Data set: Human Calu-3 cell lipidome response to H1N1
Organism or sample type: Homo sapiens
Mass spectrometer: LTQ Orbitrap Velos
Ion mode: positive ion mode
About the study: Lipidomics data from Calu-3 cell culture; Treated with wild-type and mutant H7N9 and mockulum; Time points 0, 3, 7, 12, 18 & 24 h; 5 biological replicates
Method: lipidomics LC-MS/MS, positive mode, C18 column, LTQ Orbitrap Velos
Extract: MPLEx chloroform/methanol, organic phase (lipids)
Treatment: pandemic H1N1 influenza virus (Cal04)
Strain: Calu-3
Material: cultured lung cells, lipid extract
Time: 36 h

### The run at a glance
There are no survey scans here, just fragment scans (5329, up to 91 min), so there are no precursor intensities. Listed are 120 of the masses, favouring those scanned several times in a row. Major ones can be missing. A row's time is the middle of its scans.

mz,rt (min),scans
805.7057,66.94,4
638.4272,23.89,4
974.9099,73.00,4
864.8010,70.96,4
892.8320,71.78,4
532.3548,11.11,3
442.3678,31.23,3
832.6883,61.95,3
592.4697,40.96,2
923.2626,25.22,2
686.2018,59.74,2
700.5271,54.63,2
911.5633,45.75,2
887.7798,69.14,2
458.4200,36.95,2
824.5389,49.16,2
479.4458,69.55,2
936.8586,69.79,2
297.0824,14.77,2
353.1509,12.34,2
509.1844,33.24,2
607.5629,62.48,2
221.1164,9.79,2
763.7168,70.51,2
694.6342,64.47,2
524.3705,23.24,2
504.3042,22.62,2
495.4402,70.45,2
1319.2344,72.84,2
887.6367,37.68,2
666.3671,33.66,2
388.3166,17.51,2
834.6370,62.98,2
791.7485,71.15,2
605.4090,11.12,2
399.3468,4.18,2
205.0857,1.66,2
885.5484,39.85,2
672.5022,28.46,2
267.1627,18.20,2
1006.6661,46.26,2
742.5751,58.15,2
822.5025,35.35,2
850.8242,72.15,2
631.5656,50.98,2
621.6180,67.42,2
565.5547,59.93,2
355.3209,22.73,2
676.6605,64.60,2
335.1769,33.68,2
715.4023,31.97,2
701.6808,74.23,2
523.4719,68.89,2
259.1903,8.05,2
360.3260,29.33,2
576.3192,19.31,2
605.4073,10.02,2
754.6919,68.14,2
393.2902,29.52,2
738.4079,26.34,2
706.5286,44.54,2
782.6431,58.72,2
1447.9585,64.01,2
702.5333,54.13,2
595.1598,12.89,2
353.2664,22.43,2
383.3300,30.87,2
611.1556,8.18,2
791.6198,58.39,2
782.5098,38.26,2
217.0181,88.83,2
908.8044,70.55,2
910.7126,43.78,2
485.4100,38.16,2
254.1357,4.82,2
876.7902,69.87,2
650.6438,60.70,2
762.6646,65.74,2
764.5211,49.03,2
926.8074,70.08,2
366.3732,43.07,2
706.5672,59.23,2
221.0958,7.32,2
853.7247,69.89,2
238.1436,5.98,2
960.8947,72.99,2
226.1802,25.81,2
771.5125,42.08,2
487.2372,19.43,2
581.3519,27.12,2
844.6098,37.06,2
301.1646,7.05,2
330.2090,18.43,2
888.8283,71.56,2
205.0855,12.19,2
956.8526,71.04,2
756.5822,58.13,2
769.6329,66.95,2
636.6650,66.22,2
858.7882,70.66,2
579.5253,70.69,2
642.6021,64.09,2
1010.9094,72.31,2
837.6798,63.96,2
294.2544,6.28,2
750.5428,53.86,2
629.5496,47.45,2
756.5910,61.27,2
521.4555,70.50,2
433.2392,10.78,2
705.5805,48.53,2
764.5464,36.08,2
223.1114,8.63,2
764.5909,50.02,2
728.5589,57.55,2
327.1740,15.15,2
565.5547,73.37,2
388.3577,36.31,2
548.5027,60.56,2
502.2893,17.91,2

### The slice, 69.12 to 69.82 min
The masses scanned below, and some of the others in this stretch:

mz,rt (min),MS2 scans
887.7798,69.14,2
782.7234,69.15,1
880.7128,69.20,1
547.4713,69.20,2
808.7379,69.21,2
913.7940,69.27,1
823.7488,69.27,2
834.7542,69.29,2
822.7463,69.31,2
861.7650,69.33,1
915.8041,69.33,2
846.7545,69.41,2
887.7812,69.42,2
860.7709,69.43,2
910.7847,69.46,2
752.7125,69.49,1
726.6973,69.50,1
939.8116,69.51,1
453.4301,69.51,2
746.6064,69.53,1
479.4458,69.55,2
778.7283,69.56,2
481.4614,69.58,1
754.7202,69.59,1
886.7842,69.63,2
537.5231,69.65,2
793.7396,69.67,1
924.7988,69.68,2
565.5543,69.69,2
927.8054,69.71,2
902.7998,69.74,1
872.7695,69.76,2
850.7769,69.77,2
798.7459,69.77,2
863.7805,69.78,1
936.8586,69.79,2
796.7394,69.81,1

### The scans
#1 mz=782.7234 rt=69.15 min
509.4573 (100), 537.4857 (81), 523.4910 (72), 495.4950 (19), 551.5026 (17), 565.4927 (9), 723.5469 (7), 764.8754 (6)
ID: Lipid: TG 45:0 (C48H92O6, [M+NH4]+). Only the total of carbons and double bonds is known.
Annotated peaks: 509.4573 = C32H61O4+; 537.4857 = C34H65O4+; 551.5026 = C35H67O4+

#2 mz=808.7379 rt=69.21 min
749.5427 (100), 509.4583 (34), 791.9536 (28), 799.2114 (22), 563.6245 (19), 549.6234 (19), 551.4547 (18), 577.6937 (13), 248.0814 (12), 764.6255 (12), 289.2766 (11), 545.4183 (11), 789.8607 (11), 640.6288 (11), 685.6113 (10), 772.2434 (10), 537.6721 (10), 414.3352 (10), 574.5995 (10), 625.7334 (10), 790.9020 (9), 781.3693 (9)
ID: Ion formula probably C50H98NO6+.

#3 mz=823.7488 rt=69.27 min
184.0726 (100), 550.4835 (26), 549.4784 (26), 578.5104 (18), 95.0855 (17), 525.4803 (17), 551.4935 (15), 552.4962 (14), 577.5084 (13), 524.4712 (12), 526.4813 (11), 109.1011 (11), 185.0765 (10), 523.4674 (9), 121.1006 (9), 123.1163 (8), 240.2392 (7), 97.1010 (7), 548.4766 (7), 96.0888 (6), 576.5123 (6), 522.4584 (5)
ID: Low-mass fragments fit 123.1163 C9H15+, 121.1006 C9H13+, 109.1011 C8H13+, 97.1010 C7H13+, 95.0855 C7H11+.

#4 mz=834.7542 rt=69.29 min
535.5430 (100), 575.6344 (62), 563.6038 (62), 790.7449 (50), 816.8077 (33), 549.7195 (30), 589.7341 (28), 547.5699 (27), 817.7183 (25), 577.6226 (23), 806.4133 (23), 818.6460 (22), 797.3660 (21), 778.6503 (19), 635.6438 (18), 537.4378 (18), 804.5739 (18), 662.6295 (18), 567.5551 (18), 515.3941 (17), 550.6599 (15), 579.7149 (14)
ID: Ion formula probably C52H100NO6+.

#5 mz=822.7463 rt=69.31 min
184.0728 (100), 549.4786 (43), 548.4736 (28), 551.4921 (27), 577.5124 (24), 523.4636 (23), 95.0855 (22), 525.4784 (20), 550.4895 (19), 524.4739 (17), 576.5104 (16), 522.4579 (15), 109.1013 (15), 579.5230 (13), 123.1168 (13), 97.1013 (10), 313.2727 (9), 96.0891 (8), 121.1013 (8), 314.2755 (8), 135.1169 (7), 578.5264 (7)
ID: Low-mass fragments fit 135.1169 C10H15+, 123.1168 C9H15+, 121.1013 C9H13+, 109.1013 C8H13+, 97.1013 C7H13+, 95.0855 C7H11+.

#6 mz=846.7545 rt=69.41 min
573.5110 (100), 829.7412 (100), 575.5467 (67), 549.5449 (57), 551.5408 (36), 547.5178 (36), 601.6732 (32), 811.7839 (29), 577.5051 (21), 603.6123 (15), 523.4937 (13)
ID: Ion formula probably C53H100NO6+.

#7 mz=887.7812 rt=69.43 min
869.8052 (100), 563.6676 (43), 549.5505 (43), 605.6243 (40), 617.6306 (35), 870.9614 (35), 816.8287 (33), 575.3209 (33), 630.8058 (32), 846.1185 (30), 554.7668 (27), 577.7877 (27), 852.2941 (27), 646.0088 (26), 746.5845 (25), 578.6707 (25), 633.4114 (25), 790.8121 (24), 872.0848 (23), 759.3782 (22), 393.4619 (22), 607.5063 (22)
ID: Ion formula probably C55H103N2O6+. Another ion of the same compound would help confirm this.

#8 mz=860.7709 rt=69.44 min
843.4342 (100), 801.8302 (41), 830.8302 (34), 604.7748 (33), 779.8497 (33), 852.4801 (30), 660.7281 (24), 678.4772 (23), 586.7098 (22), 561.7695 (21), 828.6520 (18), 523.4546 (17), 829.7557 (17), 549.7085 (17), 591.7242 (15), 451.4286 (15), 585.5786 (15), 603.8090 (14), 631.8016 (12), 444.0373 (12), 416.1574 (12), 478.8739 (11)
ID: Ion formula probably C54H102NO6+.

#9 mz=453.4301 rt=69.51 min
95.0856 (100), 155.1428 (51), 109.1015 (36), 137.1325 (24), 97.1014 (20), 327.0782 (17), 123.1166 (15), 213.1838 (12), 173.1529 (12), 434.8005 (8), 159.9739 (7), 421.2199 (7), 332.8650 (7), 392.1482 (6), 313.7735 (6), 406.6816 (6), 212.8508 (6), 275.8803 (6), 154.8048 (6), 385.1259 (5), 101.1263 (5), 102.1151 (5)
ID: Ion formula probably C29H57O3+.
Annotated peaks: 95.0856 = C7H11+; 97.1014 = C7H13+; 109.1015 = C8H13+; 123.1166 = C9H15+; 137.1325 = C10H17+; 155.1428 = C10H19O+; 173.1529 = C10H21O2+; 213.1838 = C13H25O2+

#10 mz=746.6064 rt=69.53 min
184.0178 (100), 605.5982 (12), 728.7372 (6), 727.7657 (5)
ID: Ion formula probably C42H85NO7P+. This scan alone may not settle the call. Much of the strong signal is not assigned to this ion.

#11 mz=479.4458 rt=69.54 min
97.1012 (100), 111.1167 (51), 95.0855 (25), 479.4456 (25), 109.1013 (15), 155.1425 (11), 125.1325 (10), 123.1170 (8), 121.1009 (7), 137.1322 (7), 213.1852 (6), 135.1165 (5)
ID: Ion formula probably C31H59O3+.
Annotated peaks: 95.0855 = C7H11+; 97.1012 = C7H13+; 109.1013 = C8H13+; 111.1167 = C8H15+; 121.1009 = C9H13+; 123.1170 = C9H15+; 125.1325 = C9H17+; 135.1165 = C10H15+; 137.1322 = C10H17+; 155.1425 = C10H19O+; 213.1852 = C13H25O2+; 479.4456 = precursor

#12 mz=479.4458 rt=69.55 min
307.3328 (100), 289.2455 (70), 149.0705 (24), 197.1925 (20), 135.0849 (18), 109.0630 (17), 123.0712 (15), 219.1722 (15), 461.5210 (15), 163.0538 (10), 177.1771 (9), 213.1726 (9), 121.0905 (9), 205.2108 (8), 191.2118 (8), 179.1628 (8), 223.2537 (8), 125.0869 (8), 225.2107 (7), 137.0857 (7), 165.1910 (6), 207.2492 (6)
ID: Ion formula probably C31H59O3+. This scan alone may not settle the call. Much of the strong signal is not assigned to this ion.

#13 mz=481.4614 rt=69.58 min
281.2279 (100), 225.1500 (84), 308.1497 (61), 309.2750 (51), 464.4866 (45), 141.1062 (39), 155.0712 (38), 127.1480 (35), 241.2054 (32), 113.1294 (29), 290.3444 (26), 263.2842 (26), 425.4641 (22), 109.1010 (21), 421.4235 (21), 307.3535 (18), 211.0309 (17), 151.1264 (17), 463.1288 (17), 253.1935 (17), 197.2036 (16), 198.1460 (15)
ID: Low-mass fragments fit 127.1480 C9H19+, 109.1010 C8H13+.

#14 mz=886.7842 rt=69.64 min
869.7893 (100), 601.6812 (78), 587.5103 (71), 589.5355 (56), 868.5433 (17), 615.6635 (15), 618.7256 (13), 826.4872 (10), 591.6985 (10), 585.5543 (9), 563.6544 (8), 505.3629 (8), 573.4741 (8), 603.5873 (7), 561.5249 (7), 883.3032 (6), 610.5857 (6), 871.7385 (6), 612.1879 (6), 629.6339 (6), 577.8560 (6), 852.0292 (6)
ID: Ion formula probably C56H104NO6+.

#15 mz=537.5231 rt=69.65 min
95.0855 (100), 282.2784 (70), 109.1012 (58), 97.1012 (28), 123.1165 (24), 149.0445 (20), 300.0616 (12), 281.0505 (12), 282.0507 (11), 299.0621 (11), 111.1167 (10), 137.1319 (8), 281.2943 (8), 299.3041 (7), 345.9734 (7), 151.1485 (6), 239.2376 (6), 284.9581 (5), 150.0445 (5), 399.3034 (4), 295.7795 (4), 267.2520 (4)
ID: Low-mass fragments fit 151.1485 C11H19+, 137.1319 C10H17+, 123.1165 C9H15+, 111.1167 C8H15+, 109.1012 C8H13+, 97.1012 C7H13+, 95.0855 C7H11+.

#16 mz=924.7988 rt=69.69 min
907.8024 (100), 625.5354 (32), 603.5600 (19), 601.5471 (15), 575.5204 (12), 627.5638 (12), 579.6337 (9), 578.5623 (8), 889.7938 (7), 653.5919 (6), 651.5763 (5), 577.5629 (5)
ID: Ion formula probably C59H106NO6+. Class: Glycerolipids.
Annotated peaks: 575.5204 = C41H67O+; 603.5600 = C39H73NO3+•; 907.8024 = C59H105NO5+•

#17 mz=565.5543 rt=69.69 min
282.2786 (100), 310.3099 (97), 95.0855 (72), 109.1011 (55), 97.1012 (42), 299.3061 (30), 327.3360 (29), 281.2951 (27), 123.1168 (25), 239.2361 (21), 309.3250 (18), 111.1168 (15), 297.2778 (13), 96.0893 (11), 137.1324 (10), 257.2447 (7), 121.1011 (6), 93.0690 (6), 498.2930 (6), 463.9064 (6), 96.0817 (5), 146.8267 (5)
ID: Low-mass fragments fit 137.1324 C10H17+, 123.1168 C9H15+, 121.1011 C9H13+, 111.1168 C8H15+, 109.1011 C8H13+, 97.1012 C7H13+, 95.0855 C7H11+, 93.0690 C7H9+.

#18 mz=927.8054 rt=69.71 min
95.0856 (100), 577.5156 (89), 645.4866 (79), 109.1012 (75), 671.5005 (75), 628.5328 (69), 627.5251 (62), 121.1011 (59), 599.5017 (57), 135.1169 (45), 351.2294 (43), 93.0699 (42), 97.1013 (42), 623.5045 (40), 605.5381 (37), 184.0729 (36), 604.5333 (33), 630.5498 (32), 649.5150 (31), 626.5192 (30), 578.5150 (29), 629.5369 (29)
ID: Low-mass fragments fit 135.1169 C10H15+, 121.1011 C9H13+, 109.1012 C8H13+, 97.1013 C7H13+, 95.0856 C7H11+, 93.0699 C7H9+.

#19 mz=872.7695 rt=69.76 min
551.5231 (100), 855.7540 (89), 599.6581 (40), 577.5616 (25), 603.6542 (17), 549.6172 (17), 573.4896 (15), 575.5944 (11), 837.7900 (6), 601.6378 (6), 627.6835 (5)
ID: Ion formula probably C55H102NO6+.

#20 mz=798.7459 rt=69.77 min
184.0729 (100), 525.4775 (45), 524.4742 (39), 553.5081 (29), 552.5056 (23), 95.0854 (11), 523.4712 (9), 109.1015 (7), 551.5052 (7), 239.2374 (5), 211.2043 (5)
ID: Low-mass fragments fit 109.1015 C8H13+, 95.0854 C7H11+.

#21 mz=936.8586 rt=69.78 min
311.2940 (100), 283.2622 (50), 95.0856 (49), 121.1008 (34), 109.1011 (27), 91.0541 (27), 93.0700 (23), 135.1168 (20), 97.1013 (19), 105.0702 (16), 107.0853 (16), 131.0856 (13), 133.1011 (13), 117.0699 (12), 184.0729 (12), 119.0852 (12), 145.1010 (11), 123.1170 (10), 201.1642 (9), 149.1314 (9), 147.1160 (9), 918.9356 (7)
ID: Low-mass fragments fit 147.1160 C11H15+, 145.1010 C11H13+, 135.1168 C10H15+, 133.1011 C10H13+, 131.0856 C10H11+, 123.1170 C9H15+, 121.1008 C9H13+, 119.0852 C9H11+, 117.0699 C9H9+, 109.1011 C8H13+, 107.0853 C8H11+, 105.0702 C8H9+, 97.1013 C7H13+, 95.0856 C7H11+, 93.0700 C7H9+, 91.0541 C7H7+. Commonly read as 91.0541 (benzyl or tropylium), though other structures fit.

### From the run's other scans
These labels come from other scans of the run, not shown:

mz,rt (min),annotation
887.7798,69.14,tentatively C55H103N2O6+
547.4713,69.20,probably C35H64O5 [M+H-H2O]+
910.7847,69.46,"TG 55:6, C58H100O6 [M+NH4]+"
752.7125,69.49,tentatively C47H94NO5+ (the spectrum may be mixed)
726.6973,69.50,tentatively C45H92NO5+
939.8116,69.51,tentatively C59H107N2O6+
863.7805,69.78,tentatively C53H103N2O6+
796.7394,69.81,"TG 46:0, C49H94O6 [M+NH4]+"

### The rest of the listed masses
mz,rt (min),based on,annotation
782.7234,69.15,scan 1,"TG 45:0, C48H92O6 [M+NH4]+"
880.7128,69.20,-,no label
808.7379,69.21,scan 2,tentatively C50H98NO6+
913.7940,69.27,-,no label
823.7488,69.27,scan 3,no label
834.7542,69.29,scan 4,tentatively C52H100NO6+
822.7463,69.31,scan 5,no label
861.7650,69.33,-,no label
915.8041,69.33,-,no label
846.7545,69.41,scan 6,tentatively C53H100NO6+
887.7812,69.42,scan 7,tentatively C55H103N2O6+
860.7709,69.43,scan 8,tentatively C54H102NO6+
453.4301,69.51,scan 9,tentatively C29H57O3+
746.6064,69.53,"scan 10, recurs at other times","tentatively C42H85NO7P+ (the spectrum may be mixed) (perhaps background, or a peak's tail)"
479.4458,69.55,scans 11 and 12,tentatively C31H59O3+
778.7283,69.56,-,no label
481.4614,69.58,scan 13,no label
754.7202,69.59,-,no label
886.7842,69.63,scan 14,tentatively C56H104NO6+
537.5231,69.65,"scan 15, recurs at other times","no label (perhaps background, or a peak's tail)"
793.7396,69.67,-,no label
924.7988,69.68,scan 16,tentatively C59H106NO6+
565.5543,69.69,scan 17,no label
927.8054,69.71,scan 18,no label
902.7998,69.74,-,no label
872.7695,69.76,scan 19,tentatively C55H102NO6+
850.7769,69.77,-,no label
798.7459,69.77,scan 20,no label
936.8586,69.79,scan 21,no label